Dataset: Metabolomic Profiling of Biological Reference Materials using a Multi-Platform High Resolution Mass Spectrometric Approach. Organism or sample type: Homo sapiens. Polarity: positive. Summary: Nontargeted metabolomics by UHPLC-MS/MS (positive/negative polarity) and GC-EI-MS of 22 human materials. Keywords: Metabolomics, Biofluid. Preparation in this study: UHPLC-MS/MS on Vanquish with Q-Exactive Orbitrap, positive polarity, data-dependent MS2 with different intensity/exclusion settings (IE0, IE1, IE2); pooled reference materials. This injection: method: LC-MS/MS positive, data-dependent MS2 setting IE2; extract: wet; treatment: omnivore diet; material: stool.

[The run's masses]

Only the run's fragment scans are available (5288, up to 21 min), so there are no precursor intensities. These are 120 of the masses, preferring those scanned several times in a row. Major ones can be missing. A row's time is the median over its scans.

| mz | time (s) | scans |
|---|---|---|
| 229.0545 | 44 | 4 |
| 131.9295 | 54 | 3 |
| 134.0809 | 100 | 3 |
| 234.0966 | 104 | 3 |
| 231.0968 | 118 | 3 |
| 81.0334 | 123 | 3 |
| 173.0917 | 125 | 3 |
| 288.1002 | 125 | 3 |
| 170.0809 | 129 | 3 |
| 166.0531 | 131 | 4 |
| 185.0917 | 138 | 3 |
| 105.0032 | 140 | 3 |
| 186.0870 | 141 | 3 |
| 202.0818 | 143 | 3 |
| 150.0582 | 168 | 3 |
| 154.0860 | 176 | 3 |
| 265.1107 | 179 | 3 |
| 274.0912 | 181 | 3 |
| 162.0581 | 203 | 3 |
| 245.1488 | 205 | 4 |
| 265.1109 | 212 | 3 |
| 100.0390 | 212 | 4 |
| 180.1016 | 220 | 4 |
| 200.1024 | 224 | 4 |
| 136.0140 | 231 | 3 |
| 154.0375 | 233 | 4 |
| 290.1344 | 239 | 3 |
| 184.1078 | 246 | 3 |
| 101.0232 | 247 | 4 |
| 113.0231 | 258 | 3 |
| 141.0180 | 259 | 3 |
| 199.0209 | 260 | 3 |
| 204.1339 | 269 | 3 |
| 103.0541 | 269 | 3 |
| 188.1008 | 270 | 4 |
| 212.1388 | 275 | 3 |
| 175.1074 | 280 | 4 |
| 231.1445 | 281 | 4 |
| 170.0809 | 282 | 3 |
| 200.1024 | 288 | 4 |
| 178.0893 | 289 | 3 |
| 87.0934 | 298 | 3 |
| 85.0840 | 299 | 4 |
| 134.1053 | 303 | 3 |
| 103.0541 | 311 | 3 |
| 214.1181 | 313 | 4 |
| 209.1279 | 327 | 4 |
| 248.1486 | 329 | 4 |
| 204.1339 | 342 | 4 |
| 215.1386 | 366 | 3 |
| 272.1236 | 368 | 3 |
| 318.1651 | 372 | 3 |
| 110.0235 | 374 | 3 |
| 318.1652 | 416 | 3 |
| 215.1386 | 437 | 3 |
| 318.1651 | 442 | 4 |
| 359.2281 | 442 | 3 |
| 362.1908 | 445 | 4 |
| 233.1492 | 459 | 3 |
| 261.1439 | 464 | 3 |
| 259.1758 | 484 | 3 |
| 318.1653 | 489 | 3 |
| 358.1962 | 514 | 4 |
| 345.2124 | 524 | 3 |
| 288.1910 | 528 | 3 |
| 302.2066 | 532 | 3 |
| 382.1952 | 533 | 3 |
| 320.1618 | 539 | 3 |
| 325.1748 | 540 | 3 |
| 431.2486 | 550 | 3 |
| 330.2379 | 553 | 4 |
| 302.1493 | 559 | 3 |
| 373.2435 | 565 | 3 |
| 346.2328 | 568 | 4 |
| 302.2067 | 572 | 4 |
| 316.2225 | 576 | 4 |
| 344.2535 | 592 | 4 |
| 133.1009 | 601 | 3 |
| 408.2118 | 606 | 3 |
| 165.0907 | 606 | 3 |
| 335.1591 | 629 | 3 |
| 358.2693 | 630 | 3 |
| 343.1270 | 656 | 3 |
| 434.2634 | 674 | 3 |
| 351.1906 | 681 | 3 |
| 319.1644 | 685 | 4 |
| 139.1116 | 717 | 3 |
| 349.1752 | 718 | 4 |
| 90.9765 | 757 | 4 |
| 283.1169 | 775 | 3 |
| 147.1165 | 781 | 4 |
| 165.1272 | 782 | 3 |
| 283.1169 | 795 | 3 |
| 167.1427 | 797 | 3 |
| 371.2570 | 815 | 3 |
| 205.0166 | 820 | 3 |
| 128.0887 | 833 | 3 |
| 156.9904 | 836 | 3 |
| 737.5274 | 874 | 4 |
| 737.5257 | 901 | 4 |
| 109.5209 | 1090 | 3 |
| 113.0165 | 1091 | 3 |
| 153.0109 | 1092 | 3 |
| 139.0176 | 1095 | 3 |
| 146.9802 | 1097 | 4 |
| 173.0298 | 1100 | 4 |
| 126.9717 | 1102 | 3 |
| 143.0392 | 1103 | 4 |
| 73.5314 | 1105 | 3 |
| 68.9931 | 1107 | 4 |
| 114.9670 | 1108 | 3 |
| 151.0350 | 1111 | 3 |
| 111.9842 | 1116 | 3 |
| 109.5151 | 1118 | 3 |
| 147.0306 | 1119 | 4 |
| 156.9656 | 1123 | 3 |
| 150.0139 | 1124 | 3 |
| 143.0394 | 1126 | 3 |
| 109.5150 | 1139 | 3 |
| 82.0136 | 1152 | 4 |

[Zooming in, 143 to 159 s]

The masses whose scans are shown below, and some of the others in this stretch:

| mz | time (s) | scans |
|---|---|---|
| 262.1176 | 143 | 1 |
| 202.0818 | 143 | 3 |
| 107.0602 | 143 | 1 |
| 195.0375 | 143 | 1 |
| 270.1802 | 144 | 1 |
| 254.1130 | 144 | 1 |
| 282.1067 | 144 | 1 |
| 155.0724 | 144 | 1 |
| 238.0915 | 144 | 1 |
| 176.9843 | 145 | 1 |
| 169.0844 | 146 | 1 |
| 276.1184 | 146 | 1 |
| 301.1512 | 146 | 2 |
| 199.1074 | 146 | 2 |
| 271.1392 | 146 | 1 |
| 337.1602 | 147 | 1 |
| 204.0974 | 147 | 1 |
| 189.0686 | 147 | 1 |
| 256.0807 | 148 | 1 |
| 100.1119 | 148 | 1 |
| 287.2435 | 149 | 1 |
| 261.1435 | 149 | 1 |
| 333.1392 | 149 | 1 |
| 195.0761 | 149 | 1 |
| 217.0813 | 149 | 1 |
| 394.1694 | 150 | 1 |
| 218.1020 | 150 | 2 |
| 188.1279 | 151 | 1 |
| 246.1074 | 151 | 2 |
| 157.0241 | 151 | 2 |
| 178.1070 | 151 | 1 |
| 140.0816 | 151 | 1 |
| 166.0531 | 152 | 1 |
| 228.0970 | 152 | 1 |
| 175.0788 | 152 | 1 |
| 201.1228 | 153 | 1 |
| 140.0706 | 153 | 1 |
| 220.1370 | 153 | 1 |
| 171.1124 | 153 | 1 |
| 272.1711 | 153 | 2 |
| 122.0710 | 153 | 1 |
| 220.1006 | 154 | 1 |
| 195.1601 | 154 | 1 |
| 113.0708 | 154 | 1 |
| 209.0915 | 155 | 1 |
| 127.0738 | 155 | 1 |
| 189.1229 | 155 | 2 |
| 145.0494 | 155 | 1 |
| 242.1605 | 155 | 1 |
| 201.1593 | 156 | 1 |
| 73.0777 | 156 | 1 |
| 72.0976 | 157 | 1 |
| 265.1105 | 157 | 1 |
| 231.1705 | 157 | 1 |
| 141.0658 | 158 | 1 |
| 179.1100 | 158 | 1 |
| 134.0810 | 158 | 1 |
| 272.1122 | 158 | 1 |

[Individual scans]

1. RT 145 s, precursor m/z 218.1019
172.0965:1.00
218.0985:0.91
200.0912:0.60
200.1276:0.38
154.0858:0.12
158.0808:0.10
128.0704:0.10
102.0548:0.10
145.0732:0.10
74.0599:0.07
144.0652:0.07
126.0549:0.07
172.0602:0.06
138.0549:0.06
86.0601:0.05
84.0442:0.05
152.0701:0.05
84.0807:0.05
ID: Neutral losses: H2O to 200.0912, CH2O2 to 172.0965, C2H4O2 to 158.0808, CH2O2 + H2O to 154.0858. Low-mass fragments fit 172.0965 C8H14NO3+, 172.0602 C7H10NO4+, 158.0808 C7H12NO3+, 154.0858 C8H12NO2+, 152.0701 C8H10NO2+, 144.0652 C6H10NO3+, 128.0704 C6H10NO2+, 126.0549 C6H8NO2+, 102.0548 C4H8NO2+, 86.0601 C4H8NO+, 84.0807 C5H10N+, 84.0442 C4H6NO+, 74.0599 C3H8NO+.

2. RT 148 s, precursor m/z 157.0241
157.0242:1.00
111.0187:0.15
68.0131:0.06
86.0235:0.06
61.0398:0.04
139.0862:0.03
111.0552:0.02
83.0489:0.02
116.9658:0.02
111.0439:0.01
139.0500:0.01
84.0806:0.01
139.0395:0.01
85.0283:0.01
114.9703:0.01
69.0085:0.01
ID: Ion C5H5N2O4+, likely [M+H]+ of C5H4N2O4; structure open. Estimated probability 0.99.
Annotated peaks: m/z 157.0242 C5H5N2O4+ precursor | m/z 111.0187 C4H3N2O2+ (loss of CH2O2) | m/z 86.0235 C3H4NO2+ (loss of C2HNO2) | m/z 68.0131 C3H2NO+ (loss of C2H3NO3)
Candidates for C5H4N2O4 [M+H]+, with the chance of each: Orotic acid, O=C(O)c1cc(O)nc(O)n1 36% | 5-hydroxy-6-oxo-1H-pyrimidine-2-carboxylic acid, O=C(O)c1ncc(O)c(=O)[nH]1 7% | 4,6-dioxo-1H-pyrimidine-2-carboxylic acid, O=C1CC(=O)NC(C(=O)O)=N1 (in silico) 3% | none of these 54%

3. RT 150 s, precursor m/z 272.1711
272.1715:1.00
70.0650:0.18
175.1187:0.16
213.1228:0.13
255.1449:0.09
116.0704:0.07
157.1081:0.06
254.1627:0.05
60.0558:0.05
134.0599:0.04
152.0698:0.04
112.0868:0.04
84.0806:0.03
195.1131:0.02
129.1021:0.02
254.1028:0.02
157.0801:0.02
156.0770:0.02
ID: Tentatively Prolylarginine, N=C(N)NCCCC(NC(=O)C1CCCN1)C(=O)O or a related isomer (C11H21N5O3, [M+H]+). Estimated probability 0.67.
Annotated peaks: m/z 272.1715 C11H22N5O3+ precursor | m/z 255.1449 C11H19N4O3+ (loss of NH3) | m/z 213.1228 C10H17N2O3+ (loss of CH5N3) | m/z 195.1131 C10H15N2O2+ (loss of CH7N3O) | m/z 175.1187 C6H15N4O2+ (loss of C5H7NO) | m/z 157.1081 C6H13N4O+ | m/z 156.0770 C6H10N3O2+ | m/z 152.0698 C8H10NO2+ | m/z 134.0599 C8H8NO+ | m/z 129.1021 C6H13N2O+ | m/z 116.0704 C5H10NO2+ | m/z 112.0868 C5H10N3+ | m/z 84.0806 C5H10N+ | m/z 70.0650 C4H8N+
Candidates for C11H21N5O3 [M+H]+, with the chance of each: Prolylarginine, N=C(N)NCCCC(NC(=O)C1CCCN1)C(=O)O 49% | none of these 51%

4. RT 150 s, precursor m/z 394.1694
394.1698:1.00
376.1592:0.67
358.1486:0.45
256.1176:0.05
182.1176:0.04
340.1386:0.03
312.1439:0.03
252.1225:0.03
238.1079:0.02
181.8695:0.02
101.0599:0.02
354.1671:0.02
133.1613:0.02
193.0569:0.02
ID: Formula only (level 4): C16H27NO10, [M+H]+.
Annotated peaks: m/z 394.1698 C16H28NO10+ precursor | m/z 376.1592 C16H26NO9+ (loss of H2O) | m/z 358.1486 C16H24NO8+ (loss of 2 H2O) | m/z 340.1386 C16H22NO7+ (loss of 3 H2O) | m/z 312.1439 C15H22NO6+ | m/z 256.1176 C12H18NO5+ | m/z 182.1176 C10H16NO2+

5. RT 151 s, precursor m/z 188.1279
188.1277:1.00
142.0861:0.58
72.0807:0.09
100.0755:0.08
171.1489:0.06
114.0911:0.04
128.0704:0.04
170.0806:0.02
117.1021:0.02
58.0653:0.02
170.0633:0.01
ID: Ion C9H18NO3+, likely [M+H]+ of C9H17NO3; structure open. Estimated probability 0.81.
Annotated peaks: m/z 188.1277 C9H18NO3+ precursor | m/z 142.0861 C7H12NO2+ (loss of C2H6O) | m/z 128.0704 C6H10NO2+ (loss of C3H8O) | m/z 114.0911 C6H12NO+ (loss of C3H6O2) | m/z 100.0755 C5H10NO+ (loss of C4H8O2) | m/z 72.0807 C4H10N+

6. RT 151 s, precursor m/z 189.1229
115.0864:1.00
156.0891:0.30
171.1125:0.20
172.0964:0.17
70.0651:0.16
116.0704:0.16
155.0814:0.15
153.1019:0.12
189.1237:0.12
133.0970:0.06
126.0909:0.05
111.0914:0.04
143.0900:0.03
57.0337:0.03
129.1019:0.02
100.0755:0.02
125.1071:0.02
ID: Ion C8H17N2O3+, likely [M+H]+ of C8H16N2O3; structure open. Estimated probability 0.98.
Annotated peaks: m/z 189.1237 C8H17N2O3+ precursor | m/z 172.0964 C8H14NO3+ (loss of NH3) | m/z 171.1125 C8H15N2O2+ (loss of H2O) | m/z 155.0814 C7H11N2O2+ | m/z 153.1019 C8H13N2O+ (loss of 2 H2O) | m/z 133.0970 C5H13N2O2+ (loss of C3H4O) | m/z 126.0909 C7H12NO+ (loss of CH5NO2) | m/z 116.0704 C5H10NO2+ (loss of C3H7NO) | m/z 115.0864 C5H11N2O+ (loss of C3H6O2) | m/z 111.0914 C6H11N2+ (loss of C2H6O3) | m/z 70.0651 C4H8N+
Candidates for C8H16N2O3 [M+H]+, with the chance of each: 5-amino-2-(propanoylamino)pentanoic acid, CCC(=O)NC(CCCN)C(=O)O (in silico) 22% | none of these 78%

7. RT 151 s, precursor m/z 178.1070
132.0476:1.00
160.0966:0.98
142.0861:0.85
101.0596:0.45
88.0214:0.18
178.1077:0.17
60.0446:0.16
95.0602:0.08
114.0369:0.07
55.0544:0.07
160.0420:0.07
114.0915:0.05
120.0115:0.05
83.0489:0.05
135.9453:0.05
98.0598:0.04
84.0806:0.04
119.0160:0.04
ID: Ion C7H16NO4+, likely [M+H]+ of C7H15NO4; structure open. Estimated probability 0.93.
Annotated peaks: m/z 178.1077 C7H16NO4+ precursor | m/z 160.0966 C7H14NO3+ (loss of H2O) | m/z 142.0861 C7H12NO2+ (loss of 2 H2O) | m/z 114.0915 C6H12NO+ (loss of CH2O2 + H2O) | m/z 101.0596 C5H9O2+ (loss of C2H7NO2) | m/z 98.0598 C5H8NO+ | m/z 83.0489 C5H7O+ | m/z 60.0446 C2H6NO+ | m/z 55.0544 C4H7+

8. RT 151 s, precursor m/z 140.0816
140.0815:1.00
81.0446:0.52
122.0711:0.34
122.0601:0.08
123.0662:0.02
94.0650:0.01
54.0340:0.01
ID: Likely 4-Amino-5-hydroxymethyl-2-methylpyrimidine, Cc1ncc(CO)c(=N)[nH]1 (C6H9N3O, [M+H]+). Estimated probability 0.79.
Annotated peaks: m/z 140.0815 C6H10N3O+ precursor | m/z 122.0711 C6H8N3+ (loss of H2O) | m/z 81.0446 C4H5N2+ (loss of C2H5NO)
Candidates for C6H9N3O [M+H]+, with the chance of each: 4-Amino-5-hydroxymethyl-2-methylpyrimidine, Cc1ncc(CO)c(=N)[nH]1 79% | none of these 21%

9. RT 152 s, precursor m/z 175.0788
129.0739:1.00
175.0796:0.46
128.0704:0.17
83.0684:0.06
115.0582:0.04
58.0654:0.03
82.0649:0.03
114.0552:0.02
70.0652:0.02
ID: Composition C7H12NO4+; not identified further. What was isolated is the M+1 isotope of that ion.

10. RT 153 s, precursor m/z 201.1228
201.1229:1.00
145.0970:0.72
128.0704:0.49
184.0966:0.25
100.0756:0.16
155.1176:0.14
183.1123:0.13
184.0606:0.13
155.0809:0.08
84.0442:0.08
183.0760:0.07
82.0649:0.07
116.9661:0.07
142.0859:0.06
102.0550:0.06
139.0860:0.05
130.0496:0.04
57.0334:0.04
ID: Composition C9H17N2O3+; not identified further. Estimated probability 0.99.
Annotated peaks: m/z 201.1229 C9H17N2O3+ precursor | m/z 184.0966 C9H14NO3+ (loss of NH3) | m/z 183.1123 C9H15N2O2+ (loss of H2O) | m/z 155.1176 C8H15N2O+ (loss of CH2O2) | m/z 155.0809 C7H11N2O2+ (loss of C2H6O) | m/z 145.0970 C6H13N2O2+ (loss of C3H4O) | m/z 142.0859 C7H12NO2+ (loss of C2H5NO) | m/z 139.0860 C7H11N2O+ (loss of C2H6O2) | m/z 130.0496 C5H8NO3+ (loss of C4H9N) | m/z 128.0704 C6H10NO2+ (loss of C3H7NO) | m/z 102.0550 C4H8NO2+ (loss of C5H9NO) | m/z 100.0756 C5H10NO+ | m/z 84.0442 C4H6NO+ | m/z 82.0649 C5H8N+ | m/z 57.0334 C3H5O+

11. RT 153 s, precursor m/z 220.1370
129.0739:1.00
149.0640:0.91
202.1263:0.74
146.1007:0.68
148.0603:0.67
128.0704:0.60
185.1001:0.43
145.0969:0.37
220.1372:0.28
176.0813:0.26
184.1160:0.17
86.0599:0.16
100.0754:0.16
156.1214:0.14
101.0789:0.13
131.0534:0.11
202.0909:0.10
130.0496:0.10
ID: Composition C9H19N2O4+; not identified further. What was isolated is the M+1 isotope of that ion.

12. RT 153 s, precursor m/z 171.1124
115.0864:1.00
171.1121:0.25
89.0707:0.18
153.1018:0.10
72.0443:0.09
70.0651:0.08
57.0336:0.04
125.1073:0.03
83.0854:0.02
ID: Composition C8H15N2O2+; not identified further. Estimated probability 1.00.
Annotated peaks: m/z 171.1121 C8H15N2O2+ precursor | m/z 153.1018 C8H13N2O+ (loss of H2O) | m/z 115.0864 C5H11N2O+ (loss of C3H4O) | m/z 89.0707 C3H9N2O+ (loss of C5H6O) | m/z 72.0443 C3H6NO+ (loss of C5H9NO) | m/z 70.0651 C4H8N+ | m/z 57.0336 C3H5O+

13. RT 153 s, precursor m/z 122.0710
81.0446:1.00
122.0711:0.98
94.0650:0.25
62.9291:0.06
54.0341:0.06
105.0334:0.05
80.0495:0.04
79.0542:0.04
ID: Comes out with scan 8, and the two masses fit one molecule, C6H9N3O, as [M+H]+ there and [M+H-H2O]+ here. That would make the ion C6H8N3+.
Annotated peaks: m/z 122.0711 C6H8N3+ precursor | m/z 81.0446 C4H5N2+ (loss of C2H3N) | m/z 80.0495 C5H6N+ (loss of CH2N2) | m/z 54.0341 C3H4N+ (loss of C3H4N2)

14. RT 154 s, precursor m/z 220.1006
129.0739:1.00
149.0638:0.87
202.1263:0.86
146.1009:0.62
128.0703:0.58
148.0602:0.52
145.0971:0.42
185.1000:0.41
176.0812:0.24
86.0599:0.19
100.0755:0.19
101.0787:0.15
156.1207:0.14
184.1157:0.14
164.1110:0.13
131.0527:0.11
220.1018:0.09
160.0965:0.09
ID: Composition C8H15N2O5+; not identified further. What was isolated is the M+1 isotope of that ion.

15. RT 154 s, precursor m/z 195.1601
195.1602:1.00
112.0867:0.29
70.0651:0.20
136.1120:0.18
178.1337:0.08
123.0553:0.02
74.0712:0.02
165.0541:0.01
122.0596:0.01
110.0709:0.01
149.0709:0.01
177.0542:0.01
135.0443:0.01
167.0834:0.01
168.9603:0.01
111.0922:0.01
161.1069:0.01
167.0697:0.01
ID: Ion C10H19N4+, likely [M+H]+ of C10H18N4; structure open. Estimated probability 0.74.
Annotated peaks: m/z 195.1602 C10H19N4+ precursor | m/z 178.1337 C10H16N3+ (loss of NH3) | m/z 136.1120 C9H14N+ (loss of CH5N3) | m/z 112.0867 C5H10N3+ (loss of C5H9N) | m/z 70.0651 C4H8N+

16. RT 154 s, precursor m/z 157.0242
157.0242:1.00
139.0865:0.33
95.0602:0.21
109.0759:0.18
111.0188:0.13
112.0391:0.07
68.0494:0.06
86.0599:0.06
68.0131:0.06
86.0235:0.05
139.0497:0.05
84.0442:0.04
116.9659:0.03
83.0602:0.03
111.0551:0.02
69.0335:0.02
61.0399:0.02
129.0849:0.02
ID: Composition C5H5N2O4+; not identified further. A better scan would help confirm this.

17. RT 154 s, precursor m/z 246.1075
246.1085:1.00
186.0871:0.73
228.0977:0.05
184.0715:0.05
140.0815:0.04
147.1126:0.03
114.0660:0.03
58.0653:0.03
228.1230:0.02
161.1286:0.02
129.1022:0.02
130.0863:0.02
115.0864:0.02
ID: Ion formula probably C9H16N3O5+. Estimated probability 0.81.
Annotated peaks: m/z 246.1085 C9H16N3O5+ precursor | m/z 228.0977 C9H14N3O4+ (loss of H2O) | m/z 186.0871 C7H12N3O3+ (loss of C2H4O2) | m/z 184.0715 C7H10N3O3+ (loss of C2H6O2) | m/z 147.1126 C6H15N2O2+ (loss of C3HNO3) | m/z 140.0815 C6H10N3O+ | m/z 114.0660 C4H8N3O+

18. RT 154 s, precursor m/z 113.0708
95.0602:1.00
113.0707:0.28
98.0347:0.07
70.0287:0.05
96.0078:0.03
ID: Ion C5H9N2O+, likely [M+H]+ of C5H8N2O; structure open. Estimated probability 0.95. Likely class: Azoles.
Annotated peaks: m/z 113.0707 C5H9N2O+ precursor | m/z 95.0602 C5H7N2+ (loss of H2O) | m/z 70.0287 C3H4NO+ (loss of C2H5N)
Candidates for C5H8N2O [M+H]+, with the chance of each: OCCc1c[nH]cn1 25% | none of these 75%

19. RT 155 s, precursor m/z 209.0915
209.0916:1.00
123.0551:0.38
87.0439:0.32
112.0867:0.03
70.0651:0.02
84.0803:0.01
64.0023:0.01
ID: Likely 4-(3-carbamoylpyridin-1-ium-1-yl)butanoic acid, NC(=O)c1ccc[n+](CCCC(=O)O)c1 (C10H13N2O3, [M]+). Estimated probability 0.72.
Annotated peaks: m/z 209.0916 C10H13N2O3+ precursor | m/z 123.0551 C6H7N2O+ (loss of C4H6O2) | m/z 87.0439 C4H7O2+ | m/z 70.0651 C4H8N+
Candidates for C10H13N2O3 [M]+, with the chance of each: 4-(3-carbamoylpyridin-1-ium-1-yl)butanoic acid, NC(=O)c1ccc[n+](CCCC(=O)O)c1 72% | none of these 28%

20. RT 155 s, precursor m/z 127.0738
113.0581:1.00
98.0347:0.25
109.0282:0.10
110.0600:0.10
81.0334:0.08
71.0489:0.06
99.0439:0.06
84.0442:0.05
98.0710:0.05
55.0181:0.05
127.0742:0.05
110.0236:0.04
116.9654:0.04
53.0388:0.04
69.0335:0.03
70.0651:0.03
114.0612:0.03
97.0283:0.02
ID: Low-mass fragments fit 99.0439 C5H7O2+, 98.0710 C4H8N3+, 98.0347 C3H4N3O+, 84.0442 C4H6NO+, 81.0334 C5H5O+, 71.0489 C4H7O+.

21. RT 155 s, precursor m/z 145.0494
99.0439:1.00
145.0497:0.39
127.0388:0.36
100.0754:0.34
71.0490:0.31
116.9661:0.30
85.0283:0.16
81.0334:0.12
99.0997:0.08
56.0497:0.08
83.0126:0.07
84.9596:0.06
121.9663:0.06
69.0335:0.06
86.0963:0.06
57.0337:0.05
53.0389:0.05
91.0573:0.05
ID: Composition C6H9O4+; not identified further. Estimated probability 1.00.
Annotated peaks: m/z 145.0497 C6H9O4+ precursor | m/z 127.0388 C6H7O3+ (loss of H2O) | m/z 99.0439 C5H7O2+ (loss of CH2O2) | m/z 85.0283 C4H5O2+ (loss of C2H4O2) | m/z 83.0126 C4H3O2+ (loss of C2H6O2) | m/z 81.0334 C5H5O+ (loss of CH2O2 + H2O) | m/z 71.0490 C4H7O+ (loss of C2H2O3) | m/z 69.0335 C4H5O+ (loss of C2H4O3) | m/z 57.0337 C3H5O+ (loss of C3H4O3) | m/z 53.0389 C4H5+ (loss of C2H4O4)

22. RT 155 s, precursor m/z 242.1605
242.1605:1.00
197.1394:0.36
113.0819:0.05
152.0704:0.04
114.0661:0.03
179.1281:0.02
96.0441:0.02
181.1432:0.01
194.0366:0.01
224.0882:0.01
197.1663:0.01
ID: Precursor ion composition C10H20N5O2+; no structure assigned.
Annotated peaks: m/z 242.1605 C10H20N5O2+ precursor | m/z 197.1394 C9H17N4O+ (loss of CH3NO) | m/z 179.1281 C9H15N4+ (loss of CH5NO2) | m/z 152.0704 C8H10NO2+ (loss of C2H10N4) | m/z 114.0661 C4H8N3O+ | m/z 113.0819 C4H9N4+ | m/z 96.0441 C5H6NO+

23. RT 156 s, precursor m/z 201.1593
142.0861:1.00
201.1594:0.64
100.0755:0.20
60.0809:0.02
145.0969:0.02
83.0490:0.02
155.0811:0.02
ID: Composition C10H21N2O2+; not identified further. Estimated probability 0.98.
Annotated peaks: m/z 201.1594 C10H21N2O2+ precursor | m/z 142.0861 C7H12NO2+ (loss of C3H9N) | m/z 100.0755 C5H10NO+
Candidates for C10H21N2O2 [M]+, with the chance of each: CC(=O)CC(C[N+](C)(C)C)NC(C)=O (in silico) 14% | CC(=O)NC(=O)CCCC[N+](C)(C)C (in silico) 5% | none of these 81%

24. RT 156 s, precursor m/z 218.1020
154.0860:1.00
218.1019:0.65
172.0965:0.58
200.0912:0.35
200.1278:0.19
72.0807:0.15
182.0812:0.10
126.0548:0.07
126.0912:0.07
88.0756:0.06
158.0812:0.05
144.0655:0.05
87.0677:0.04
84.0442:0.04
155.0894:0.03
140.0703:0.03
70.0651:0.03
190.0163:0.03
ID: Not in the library, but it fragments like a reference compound (CCNC(CCC(=O)O)C(=O)O) offset by +42.0106 = +C2H2O. (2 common, 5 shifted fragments) Ion C9H16NO5+, neutral C9H15NO5. The link is tentative.
Annotated peaks: m/z 218.1019 C9H16NO5+ precursor | m/z 200.0912 C9H14NO4+ (loss of H2O) | m/z 172.0965 C8H14NO3+ (loss of CH2O2) | m/z 158.0812 C7H12NO3+ (loss of C2H4O2) | m/z 154.0860 C8H12NO2+ (loss of CH2O2 + H2O) | m/z 126.0912 C7H12NO+ (loss of C2H4O4) | m/z 126.0548 C6H8NO2+ (loss of C3H8O3) | m/z 84.0442 C4H6NO+

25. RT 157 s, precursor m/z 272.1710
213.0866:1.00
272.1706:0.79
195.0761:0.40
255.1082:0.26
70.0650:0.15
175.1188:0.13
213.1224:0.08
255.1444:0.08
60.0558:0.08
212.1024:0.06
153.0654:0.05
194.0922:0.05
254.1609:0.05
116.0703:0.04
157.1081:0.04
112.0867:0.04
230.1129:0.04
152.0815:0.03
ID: Ion C11H22N5O3+, likely [M+H]+ of C11H21N5O3; structure open.

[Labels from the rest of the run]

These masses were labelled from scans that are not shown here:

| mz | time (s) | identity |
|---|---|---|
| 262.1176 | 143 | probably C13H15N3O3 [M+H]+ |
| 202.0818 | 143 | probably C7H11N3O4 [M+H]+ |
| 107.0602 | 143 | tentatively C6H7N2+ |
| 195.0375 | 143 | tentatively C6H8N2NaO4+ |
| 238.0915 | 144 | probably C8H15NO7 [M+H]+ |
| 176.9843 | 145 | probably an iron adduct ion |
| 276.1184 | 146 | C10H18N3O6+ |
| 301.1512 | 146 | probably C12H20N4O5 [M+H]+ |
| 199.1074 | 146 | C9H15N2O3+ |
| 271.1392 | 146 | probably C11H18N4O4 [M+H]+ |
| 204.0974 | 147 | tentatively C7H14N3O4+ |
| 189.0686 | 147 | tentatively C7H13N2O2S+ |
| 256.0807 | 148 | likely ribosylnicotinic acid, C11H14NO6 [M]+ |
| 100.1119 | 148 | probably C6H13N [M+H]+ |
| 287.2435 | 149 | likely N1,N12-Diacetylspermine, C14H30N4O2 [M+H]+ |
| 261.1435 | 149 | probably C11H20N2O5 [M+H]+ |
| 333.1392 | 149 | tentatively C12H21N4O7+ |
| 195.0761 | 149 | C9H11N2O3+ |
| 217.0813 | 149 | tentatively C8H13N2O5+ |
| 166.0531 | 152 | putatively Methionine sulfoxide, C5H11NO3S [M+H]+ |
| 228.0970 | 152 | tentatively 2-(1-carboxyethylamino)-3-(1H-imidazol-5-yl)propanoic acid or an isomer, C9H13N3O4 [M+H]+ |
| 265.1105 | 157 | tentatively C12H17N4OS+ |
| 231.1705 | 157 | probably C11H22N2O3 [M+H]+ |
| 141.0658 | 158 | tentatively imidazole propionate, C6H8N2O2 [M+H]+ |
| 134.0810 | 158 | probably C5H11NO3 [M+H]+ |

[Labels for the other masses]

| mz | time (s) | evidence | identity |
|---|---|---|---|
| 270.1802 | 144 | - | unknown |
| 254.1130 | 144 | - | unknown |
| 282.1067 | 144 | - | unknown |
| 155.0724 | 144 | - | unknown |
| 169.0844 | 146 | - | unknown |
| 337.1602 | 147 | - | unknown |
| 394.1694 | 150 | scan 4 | probably C16H27NO10 [M+H]+ |
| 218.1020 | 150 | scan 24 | C9H16NO5+ |
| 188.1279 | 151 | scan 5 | probably C9H17NO3 [M+H]+ |
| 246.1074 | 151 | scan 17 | tentatively C9H16N3O5+ |
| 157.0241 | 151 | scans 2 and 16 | probably C5H4N2O4 [M+H]+ |
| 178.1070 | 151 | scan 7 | probably C7H15NO4 [M+H]+ |
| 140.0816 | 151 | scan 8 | likely 4-Amino-5-hydroxymethyl-2-methylpyrimidine, C6H9N3O [M+H]+ |
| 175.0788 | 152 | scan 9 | perhaps an isotope peak of C7H12NO4+ |
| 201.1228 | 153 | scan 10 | C9H17N2O3+ |
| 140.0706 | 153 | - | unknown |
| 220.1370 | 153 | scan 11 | perhaps an isotope peak of C9H19N2O4+ |
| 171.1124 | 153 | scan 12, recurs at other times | C8H15N2O2+ (perhaps background, or a peak's tail) |
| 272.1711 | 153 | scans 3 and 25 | tentatively Prolylarginine or an isomer, C11H21N5O3 [M+H]+ |
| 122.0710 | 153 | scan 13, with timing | probably [M+H-H2O]+ of the molecule that gives 140.0816 (likely 4-Amino-5-hydroxymethyl-2-methylpyrimidine) |
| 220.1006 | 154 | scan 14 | perhaps an isotope peak of C8H15N2O5+ |
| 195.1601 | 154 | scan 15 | probably C10H18N4 [M+H]+ |
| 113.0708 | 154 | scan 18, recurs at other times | probably C5H8N2O [M+H]+ (perhaps background, or a peak's tail) |
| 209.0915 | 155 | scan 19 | likely 4-(3-carbamoylpyridin-1-ium-1-yl)butanoic acid, C10H13N2O3 [M]+ |
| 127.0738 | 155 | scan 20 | unknown |
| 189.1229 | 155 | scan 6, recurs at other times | probably C8H16N2O3 [M+H]+ (perhaps background, or a peak's tail) |
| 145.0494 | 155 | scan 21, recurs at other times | C6H9O4+ (perhaps background, or a peak's tail) |
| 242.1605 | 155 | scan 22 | C10H20N5O2+ |
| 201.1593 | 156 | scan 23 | C10H21N2O2+ |
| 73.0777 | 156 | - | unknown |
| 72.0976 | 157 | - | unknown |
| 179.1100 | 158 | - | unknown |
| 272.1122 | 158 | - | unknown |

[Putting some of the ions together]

- At 151 s, 2 masses probably come from one molecule, likely 4-Amino-5-hydroxymethyl-2-methylpyrimidine (C6H9N3O): 140.0816 [M+H]+ and 122.0710 [M+H-H2O]+.